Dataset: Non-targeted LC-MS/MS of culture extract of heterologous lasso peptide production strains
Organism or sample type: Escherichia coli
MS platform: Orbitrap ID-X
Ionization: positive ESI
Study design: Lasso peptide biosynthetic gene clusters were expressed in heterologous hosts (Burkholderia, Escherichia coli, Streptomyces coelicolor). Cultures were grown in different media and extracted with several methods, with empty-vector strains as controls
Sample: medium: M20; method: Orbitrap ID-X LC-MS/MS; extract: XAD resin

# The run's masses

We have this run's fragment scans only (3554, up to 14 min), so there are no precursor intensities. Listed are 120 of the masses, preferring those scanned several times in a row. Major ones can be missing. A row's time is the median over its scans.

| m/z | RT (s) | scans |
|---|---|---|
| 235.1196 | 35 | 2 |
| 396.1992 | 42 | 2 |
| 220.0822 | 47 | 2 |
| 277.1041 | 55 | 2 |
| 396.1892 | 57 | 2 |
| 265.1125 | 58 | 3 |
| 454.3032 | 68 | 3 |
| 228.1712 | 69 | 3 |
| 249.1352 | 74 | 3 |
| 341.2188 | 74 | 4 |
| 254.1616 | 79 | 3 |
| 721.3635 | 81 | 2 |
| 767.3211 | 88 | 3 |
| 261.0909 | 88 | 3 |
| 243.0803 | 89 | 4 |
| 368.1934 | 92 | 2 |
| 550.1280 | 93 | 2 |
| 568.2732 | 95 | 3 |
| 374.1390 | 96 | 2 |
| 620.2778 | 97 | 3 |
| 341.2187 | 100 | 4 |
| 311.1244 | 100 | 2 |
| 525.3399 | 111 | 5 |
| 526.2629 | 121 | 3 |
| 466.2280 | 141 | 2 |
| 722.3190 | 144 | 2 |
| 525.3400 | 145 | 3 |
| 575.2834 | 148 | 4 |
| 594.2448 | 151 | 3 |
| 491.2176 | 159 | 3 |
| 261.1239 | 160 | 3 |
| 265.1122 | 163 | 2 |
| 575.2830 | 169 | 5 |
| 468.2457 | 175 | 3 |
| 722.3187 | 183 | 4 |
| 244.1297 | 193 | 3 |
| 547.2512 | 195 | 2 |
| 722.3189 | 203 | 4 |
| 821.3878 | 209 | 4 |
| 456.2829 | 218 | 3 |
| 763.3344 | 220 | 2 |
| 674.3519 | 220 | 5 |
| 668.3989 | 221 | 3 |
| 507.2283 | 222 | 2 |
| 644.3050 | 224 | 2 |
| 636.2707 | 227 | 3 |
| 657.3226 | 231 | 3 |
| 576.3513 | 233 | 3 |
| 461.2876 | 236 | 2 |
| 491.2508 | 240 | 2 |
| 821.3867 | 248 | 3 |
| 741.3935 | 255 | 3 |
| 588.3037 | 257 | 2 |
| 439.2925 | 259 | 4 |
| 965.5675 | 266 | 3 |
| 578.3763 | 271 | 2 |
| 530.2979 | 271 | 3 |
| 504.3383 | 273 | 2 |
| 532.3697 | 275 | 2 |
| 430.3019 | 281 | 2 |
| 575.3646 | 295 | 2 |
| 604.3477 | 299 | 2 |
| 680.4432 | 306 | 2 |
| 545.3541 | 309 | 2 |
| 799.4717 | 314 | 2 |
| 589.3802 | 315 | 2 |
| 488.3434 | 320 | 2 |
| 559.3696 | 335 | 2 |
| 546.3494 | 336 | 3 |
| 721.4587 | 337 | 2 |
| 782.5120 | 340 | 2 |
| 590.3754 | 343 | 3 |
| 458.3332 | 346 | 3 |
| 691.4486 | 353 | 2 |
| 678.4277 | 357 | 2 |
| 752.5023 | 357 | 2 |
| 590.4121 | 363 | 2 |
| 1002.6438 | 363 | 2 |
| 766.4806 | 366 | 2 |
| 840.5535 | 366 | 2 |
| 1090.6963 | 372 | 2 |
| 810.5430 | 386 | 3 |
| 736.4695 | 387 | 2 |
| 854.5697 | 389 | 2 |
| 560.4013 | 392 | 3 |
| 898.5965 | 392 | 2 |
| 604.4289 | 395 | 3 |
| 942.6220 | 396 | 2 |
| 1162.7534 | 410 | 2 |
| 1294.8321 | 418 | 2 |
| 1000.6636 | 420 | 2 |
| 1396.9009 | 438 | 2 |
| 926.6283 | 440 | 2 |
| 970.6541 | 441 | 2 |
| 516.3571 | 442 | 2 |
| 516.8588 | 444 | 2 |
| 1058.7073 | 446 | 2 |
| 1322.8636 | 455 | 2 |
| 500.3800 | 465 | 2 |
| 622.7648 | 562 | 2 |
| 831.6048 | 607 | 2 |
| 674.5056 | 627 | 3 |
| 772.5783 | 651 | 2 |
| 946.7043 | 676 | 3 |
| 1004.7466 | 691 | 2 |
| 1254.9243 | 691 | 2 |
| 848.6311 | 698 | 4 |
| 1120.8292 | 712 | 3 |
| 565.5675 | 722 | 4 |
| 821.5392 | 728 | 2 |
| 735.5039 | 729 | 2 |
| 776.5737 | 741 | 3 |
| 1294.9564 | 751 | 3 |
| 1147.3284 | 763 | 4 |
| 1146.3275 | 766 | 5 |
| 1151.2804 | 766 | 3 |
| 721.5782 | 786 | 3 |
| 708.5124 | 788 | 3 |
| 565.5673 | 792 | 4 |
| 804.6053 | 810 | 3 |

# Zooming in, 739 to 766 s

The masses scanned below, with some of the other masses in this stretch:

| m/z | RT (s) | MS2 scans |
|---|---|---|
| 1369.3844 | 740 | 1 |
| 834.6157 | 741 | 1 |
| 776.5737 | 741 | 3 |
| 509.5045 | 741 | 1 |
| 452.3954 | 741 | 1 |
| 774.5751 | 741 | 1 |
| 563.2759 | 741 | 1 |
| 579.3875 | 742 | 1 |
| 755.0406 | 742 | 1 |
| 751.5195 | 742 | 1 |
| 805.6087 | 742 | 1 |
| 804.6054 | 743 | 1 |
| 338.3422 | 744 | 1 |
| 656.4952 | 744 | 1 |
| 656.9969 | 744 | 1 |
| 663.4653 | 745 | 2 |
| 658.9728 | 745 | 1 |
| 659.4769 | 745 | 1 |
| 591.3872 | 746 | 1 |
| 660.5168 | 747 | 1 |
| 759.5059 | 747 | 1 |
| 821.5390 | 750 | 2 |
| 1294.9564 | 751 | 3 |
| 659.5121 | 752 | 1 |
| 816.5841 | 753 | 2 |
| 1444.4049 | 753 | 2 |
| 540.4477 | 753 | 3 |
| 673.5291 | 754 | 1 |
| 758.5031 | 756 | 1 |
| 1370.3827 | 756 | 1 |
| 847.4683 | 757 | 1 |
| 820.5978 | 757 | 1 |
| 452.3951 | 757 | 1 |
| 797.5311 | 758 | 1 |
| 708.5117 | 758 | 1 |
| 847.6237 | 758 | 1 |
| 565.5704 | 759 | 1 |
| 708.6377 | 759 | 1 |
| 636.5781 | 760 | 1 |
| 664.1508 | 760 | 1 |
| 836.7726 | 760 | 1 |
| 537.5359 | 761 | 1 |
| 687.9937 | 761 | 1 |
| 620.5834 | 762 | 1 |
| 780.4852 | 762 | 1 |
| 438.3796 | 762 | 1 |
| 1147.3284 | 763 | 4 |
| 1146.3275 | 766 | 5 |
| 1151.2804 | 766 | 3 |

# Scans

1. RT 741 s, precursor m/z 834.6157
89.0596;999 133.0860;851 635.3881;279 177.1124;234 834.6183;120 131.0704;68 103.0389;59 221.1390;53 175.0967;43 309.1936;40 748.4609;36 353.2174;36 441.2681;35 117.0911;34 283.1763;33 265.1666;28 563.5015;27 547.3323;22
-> Ion C41H88NO15+, likely [M+NH4]+ of C41H84O15; structure open. Estimated probability 0.75. Class: Organooxygen compounds. A better scan would help confirm this.
Candidates for C41H84O15 [M+NH4]+, with the chance of each: CCCCCCCCCCCCCOCCOCCOCCOCCOCCOCCOCCOCCOCCOCCOCCOCCOCCOCCO 0.35; CC(C)CCCCCCCCCCOCCOCCOCCOCCOCCOCCOCCOCCOCCOCCOCCOCCOCCOCCO 0.03; not listed 0.62
Assigned peaks: m/z 834.6183 C41H88NO15+ precursor; m/z 221.1390 C10H21O5+; m/z 177.1124 C8H17O4+; m/z 175.0967 C8H15O4+; m/z 131.0704 C6H11O3+; m/z 103.0389 C4H7O3+; m/z 89.0596 C4H9O2+

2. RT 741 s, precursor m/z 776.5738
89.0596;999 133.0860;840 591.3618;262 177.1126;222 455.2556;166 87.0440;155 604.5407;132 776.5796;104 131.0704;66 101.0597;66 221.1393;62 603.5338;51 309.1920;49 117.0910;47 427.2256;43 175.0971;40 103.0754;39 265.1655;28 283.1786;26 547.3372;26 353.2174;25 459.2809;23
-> Best ion formula, uncertain: C38H82NO14+. Estimated probability 0.50. Class: Organooxygen compounds.
Candidates for C38H78O14 [M+NH4]+, with the chance of each: CCCCCCCCCCCCOCCOCCOCCOCCOCCOCCOCCOCCOCCOCCOCCOCCOCCO 0.42; not listed 0.58
Assigned peaks: m/z 776.5796 C38H82NO14+ precursor; m/z 309.1920 C14H29O7+; m/z 221.1393 C10H21O5+; m/z 177.1126 C8H17O4+; m/z 131.0704 C6H11O3+; m/z 117.0910 C6H13O2+; m/z 101.0597 C5H9O2+; m/z 89.0596 C4H9O2+; m/z 87.0440 C4H7O2+

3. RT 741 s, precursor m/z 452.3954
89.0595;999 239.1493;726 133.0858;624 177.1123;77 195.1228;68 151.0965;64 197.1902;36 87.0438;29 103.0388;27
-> Likely CCCCCCCCCCCCCCOCCOCCOCCOCCOCCO or a close isomer (C24H50O6, [M+NH4]+). Estimated probability 0.75. Class: Organooxygen compounds.
Assigned peaks: m/z 239.1493 C10H23O6+; m/z 195.1228 C8H19O5+; m/z 151.0965 C6H15O4+

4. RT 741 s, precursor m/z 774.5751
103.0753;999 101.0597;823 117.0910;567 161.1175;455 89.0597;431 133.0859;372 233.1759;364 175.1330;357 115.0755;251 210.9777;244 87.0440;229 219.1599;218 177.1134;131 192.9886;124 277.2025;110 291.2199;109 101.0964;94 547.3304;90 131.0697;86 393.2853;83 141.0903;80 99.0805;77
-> Low-mass fragments fit 161.1175 C8H17O3+, 117.0910 C6H13O2+, 115.0755 C6H11O2+, 103.0753 C5H11O2+, 101.0964 C6H13O+, 101.0597 C5H9O2+, 99.0805 C6H11O+, 89.0597 C4H9O2+, 87.0440 C4H7O2+. Often a marker: 89.0597 (polyethylene glycol unit); isomers are possible.

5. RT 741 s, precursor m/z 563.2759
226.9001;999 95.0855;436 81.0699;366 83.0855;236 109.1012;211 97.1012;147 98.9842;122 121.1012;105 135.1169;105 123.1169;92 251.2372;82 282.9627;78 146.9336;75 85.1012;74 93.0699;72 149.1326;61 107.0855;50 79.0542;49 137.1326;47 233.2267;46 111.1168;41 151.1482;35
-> Low-mass fragments fit 149.1326 C11H17+, 135.1169 C10H15+, 123.1169 C9H15+, 121.1012 C9H13+, 109.1012 C8H13+, 97.1012 C7H13+, 95.0855 C7H11+, 93.0699 C7H9+, 85.1012 C6H13+, 83.0855 C6H11+, 81.0699 C6H9+.

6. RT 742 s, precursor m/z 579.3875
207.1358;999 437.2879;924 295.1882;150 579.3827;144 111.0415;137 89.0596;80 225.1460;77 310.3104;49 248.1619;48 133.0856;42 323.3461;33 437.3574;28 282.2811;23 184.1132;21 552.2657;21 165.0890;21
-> Low-mass fragments fit 89.0596 C4H9O2+.

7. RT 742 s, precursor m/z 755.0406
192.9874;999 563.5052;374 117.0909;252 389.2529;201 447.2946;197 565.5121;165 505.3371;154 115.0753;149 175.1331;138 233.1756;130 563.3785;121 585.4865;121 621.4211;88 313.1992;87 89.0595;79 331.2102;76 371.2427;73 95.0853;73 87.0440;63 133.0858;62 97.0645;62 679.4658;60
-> Low-mass fragments fit 117.0909 C6H13O2+, 115.0753 C6H11O2+, 97.0645 C6H9O+, 95.0853 C7H11+, 89.0595 C4H9O2+, 87.0440 C4H7O2+.

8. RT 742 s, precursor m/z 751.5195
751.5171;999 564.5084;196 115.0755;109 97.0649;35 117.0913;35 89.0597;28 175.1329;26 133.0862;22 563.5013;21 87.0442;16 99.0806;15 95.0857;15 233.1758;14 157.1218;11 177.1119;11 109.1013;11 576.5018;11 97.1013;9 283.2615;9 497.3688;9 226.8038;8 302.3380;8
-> Ion C37H76NaO13+, likely [M+Na]+ of C37H76O13; structure open. This ion alone may not settle the call. Estimated probability 0.71.
Assigned peaks: m/z 751.5171 C37H76NaO13+ precursor; m/z 563.5013 C34H68NaO4+ loss of C3H8O9; m/z 497.3688 C25H53O9+; m/z 233.1758 C12H25O4+; m/z 177.1119 C8H17O4+; m/z 175.1329 C9H19O3+; m/z 157.1218 C9H17O2+; m/z 117.0913 C6H13O2+; m/z 115.0755 C6H11O2+; m/z 109.1013 C8H13+; m/z 99.0806 C6H11O+; m/z 97.1013 C7H13+; m/z 97.0649 C6H9O+; m/z 95.0857 C7H11+; m/z 89.0597 C4H9O2+; m/z 87.0442 C4H7O2+

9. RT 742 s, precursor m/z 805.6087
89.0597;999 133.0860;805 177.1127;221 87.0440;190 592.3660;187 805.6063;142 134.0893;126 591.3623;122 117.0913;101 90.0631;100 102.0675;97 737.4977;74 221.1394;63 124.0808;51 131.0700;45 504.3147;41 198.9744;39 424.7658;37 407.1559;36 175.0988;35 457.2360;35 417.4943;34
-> Low-mass fragments fit 117.0913 C6H13O2+, 89.0597 C4H9O2+, 87.0440 C4H7O2+. Often a marker: 89.0597 (polyethylene glycol unit); isomers are possible.

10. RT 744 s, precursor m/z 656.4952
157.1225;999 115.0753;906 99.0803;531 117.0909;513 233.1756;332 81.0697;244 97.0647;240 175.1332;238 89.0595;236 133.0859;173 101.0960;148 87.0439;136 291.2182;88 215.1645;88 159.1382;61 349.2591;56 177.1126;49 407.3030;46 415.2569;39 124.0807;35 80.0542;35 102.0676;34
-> Ion C33H70NO11+, likely [M+NH4]+ of C33H66O11; structure open. Estimated probability 0.86. Class: Organooxygen compounds.
Candidates for C33H66O11 [M+NH4]+, with the chance of each: C=CCOCC(C)OCC(C)OCC(C)OCC(C)OCC(C)OCC(C)OCC(C)OCC(C)OCC(C)OCC(C)O (in silico) 0.15; C=CCOC(C)COC(C)COC(C)COC(C)COC(C)COC(C)COC(C)COC(C)COC(C)COC(C)CO (in silico) 0.05; not listed 0.80
Assigned peaks: m/z 349.2591 C18H37O6+; m/z 233.1756 C12H25O4+; m/z 215.1645 C12H23O3+; m/z 177.1126 C8H17O4+; m/z 175.1332 C9H19O3+; m/z 159.1382 C9H19O2+; m/z 157.1225 C9H17O2+; m/z 117.0909 C6H13O2+; m/z 115.0753 C6H11O2+; m/z 101.0960 C6H13O+; m/z 99.0803 C6H11O+; m/z 97.0647 C6H9O+; m/z 89.0595 C4H9O2+; m/z 87.0439 C4H7O2+; m/z 81.0697 C6H9+

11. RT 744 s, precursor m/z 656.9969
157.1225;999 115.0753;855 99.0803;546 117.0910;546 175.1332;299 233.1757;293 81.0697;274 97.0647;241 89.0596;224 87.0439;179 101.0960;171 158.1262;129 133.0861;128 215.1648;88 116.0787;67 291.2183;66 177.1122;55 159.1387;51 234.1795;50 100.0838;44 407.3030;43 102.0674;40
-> Low-mass fragments fit 157.1225 C9H17O2+, 117.0910 C6H13O2+, 115.0753 C6H11O2+, 101.0960 C6H13O+, 99.0803 C6H11O+, 97.0647 C6H9O+, 89.0596 C4H9O2+, 87.0439 C4H7O2+, 81.0697 C6H9+. Often a marker: 89.0596 (polyethylene glycol unit); isomers are possible.

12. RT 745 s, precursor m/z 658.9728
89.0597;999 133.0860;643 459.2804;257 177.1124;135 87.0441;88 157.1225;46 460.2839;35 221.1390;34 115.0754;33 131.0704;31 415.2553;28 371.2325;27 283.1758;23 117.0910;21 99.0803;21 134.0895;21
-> Low-mass fragments fit 89.0597 C4H9O2+, 87.0441 C4H7O2+. Often a marker: 89.0597 (polyethylene glycol unit); isomers are possible.

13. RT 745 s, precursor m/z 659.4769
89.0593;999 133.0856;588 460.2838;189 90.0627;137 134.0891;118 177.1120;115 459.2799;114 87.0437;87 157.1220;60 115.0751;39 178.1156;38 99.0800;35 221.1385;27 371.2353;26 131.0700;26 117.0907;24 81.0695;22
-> Low-mass fragments fit 157.1220 C9H17O2+, 89.0593 C4H9O2+, 87.0437 C4H7O2+. Often a marker: 89.0593 (polyethylene glycol unit); isomers are possible.

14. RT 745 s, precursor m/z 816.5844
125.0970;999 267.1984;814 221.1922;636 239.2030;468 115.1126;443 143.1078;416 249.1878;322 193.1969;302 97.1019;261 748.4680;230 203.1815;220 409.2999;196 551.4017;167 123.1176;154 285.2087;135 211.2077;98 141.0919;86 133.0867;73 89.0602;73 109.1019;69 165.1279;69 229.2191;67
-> Low-mass fragments fit 165.1279 C11H17O+, 97.1019 C7H13+, 89.0602 C4H9O2+.

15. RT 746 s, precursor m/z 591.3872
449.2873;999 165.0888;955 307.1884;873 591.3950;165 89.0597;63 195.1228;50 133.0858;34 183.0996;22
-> Composition C29H60KO9+; not identified further. This ion alone may not settle the call.

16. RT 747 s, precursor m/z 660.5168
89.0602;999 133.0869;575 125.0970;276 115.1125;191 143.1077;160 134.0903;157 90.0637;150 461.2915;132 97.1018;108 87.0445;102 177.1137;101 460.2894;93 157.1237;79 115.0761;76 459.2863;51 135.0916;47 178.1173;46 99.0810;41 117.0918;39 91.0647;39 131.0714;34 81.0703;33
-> Low-mass fragments fit 97.1018 C7H13+, 89.0602 C4H9O2+, 87.0445 C4H7O2+. Often a marker: 89.0602 (polyethylene glycol unit); isomers are possible.

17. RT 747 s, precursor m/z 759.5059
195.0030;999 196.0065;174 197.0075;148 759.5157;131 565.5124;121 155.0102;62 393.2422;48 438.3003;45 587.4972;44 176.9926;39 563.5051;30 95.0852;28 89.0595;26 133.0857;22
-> Best ion formula, uncertain: C39H75NaO10P+.

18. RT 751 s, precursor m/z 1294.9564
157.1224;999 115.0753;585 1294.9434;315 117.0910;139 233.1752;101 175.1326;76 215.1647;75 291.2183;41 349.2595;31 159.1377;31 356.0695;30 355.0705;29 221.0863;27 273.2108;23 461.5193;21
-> Best ion formula, uncertain: C66H136NO22+. This ion alone may not settle the call. Estimated probability 0.58.
Assigned peaks: m/z 1294.9434 C66H136NO22+ precursor; m/z 233.1752 C12H25O4+; m/z 215.1647 C12H23O3+; m/z 175.1326 C9H19O3+; m/z 157.1224 C9H17O2+; m/z 117.0910 C6H13O2+; m/z 115.0753 C6H11O2+

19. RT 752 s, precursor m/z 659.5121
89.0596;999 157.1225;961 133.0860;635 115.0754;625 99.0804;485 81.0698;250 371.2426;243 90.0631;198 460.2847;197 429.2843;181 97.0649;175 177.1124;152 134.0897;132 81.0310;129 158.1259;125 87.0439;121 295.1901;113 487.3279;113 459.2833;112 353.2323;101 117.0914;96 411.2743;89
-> Tentative formulas, best first: C37H71O9+ 0.24. Low-mass fragments fit 157.1225 C9H17O2+, 117.0914 C6H13O2+, 115.0754 C6H11O2+, 99.0804 C6H11O+, 97.0649 C6H9O+, 89.0596 C4H9O2+, 87.0439 C4H7O2+, 81.0698 C6H9+. Often a marker: 89.0596 (polyethylene glycol unit); isomers are possible.

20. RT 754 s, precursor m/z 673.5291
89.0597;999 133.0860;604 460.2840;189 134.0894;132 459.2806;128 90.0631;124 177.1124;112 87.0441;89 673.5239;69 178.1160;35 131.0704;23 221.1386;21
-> Ion C34H74NO11+, likely [M+NH4]+ of C34H70O11; structure open. Estimated probability 0.81. Class: Organooxygen compounds. The selected precursor is its M+1 isotope peak.

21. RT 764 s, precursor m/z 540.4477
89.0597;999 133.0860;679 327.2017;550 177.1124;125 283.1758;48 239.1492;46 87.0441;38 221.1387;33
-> [M+NH4]+ of C28H58O8; a weak lead is CCCCCCCCCCCCCCOCCOCCOCCOCCOCCOCCOCCO or something close to it. Estimated probability 0.61. Class: Organooxygen compounds.
Assigned peaks: m/z 327.2017 C14H31O8+; m/z 283.1758 C12H27O7+; m/z 239.1492 C10H23O6+

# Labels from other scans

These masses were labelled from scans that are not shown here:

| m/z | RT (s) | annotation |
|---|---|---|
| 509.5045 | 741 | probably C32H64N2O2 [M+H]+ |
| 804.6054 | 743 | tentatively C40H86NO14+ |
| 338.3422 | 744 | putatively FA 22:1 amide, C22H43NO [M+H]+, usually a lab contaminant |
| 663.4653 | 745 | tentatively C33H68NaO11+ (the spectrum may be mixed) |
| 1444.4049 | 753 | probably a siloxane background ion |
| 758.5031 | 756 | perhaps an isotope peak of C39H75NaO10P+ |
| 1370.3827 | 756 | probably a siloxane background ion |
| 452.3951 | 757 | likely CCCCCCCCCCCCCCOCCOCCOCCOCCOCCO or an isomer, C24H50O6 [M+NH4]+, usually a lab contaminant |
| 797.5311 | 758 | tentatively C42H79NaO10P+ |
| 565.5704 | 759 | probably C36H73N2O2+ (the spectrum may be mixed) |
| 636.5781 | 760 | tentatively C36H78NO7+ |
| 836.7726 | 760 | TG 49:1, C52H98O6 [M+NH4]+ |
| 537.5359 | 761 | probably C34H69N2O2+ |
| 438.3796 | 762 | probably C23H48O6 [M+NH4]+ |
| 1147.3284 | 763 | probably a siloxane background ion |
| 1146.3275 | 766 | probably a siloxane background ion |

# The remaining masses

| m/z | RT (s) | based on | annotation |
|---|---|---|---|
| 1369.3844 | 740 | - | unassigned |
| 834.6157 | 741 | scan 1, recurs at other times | probably C41H84O15 [M+NH4]+ (perhaps background, or a peak's tail) |
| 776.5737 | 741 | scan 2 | tentatively C38H82NO14+ |
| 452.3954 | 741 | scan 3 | likely CCCCCCCCCCCCCCOCCOCCOCCOCCOCCO or an isomer, C24H50O6 [M+NH4]+, usually a lab contaminant |
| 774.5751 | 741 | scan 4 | unassigned |
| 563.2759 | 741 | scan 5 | unassigned |
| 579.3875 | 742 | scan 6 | unassigned |
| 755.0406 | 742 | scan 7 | unassigned |
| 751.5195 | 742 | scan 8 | probably C37H76O13 [M+Na]+ |
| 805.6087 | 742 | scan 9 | unassigned |
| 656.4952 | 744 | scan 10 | probably C33H66O11 [M+NH4]+ |
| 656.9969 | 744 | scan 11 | unassigned |
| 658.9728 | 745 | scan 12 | unassigned |
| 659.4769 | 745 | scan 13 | unassigned |
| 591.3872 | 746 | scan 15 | probably C29H60KO9+ |
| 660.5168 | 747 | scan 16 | unassigned |
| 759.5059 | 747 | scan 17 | perhaps an isotope peak of C39H75NaO10P+ |
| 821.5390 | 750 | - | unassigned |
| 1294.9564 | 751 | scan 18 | tentatively C66H136NO22+ |
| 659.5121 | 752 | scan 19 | unassigned |
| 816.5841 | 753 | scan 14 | unassigned |
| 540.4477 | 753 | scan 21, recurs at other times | tentatively CCCCCCCCCCCCCCOCCOCCOCCOCCOCCOCCOCCO or an isomer, C28H58O8 [M+NH4]+, usually a lab contaminant (perhaps background, or a peak's tail) |
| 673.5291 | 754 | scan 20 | perhaps an isotope peak of C34H74NO11+ |
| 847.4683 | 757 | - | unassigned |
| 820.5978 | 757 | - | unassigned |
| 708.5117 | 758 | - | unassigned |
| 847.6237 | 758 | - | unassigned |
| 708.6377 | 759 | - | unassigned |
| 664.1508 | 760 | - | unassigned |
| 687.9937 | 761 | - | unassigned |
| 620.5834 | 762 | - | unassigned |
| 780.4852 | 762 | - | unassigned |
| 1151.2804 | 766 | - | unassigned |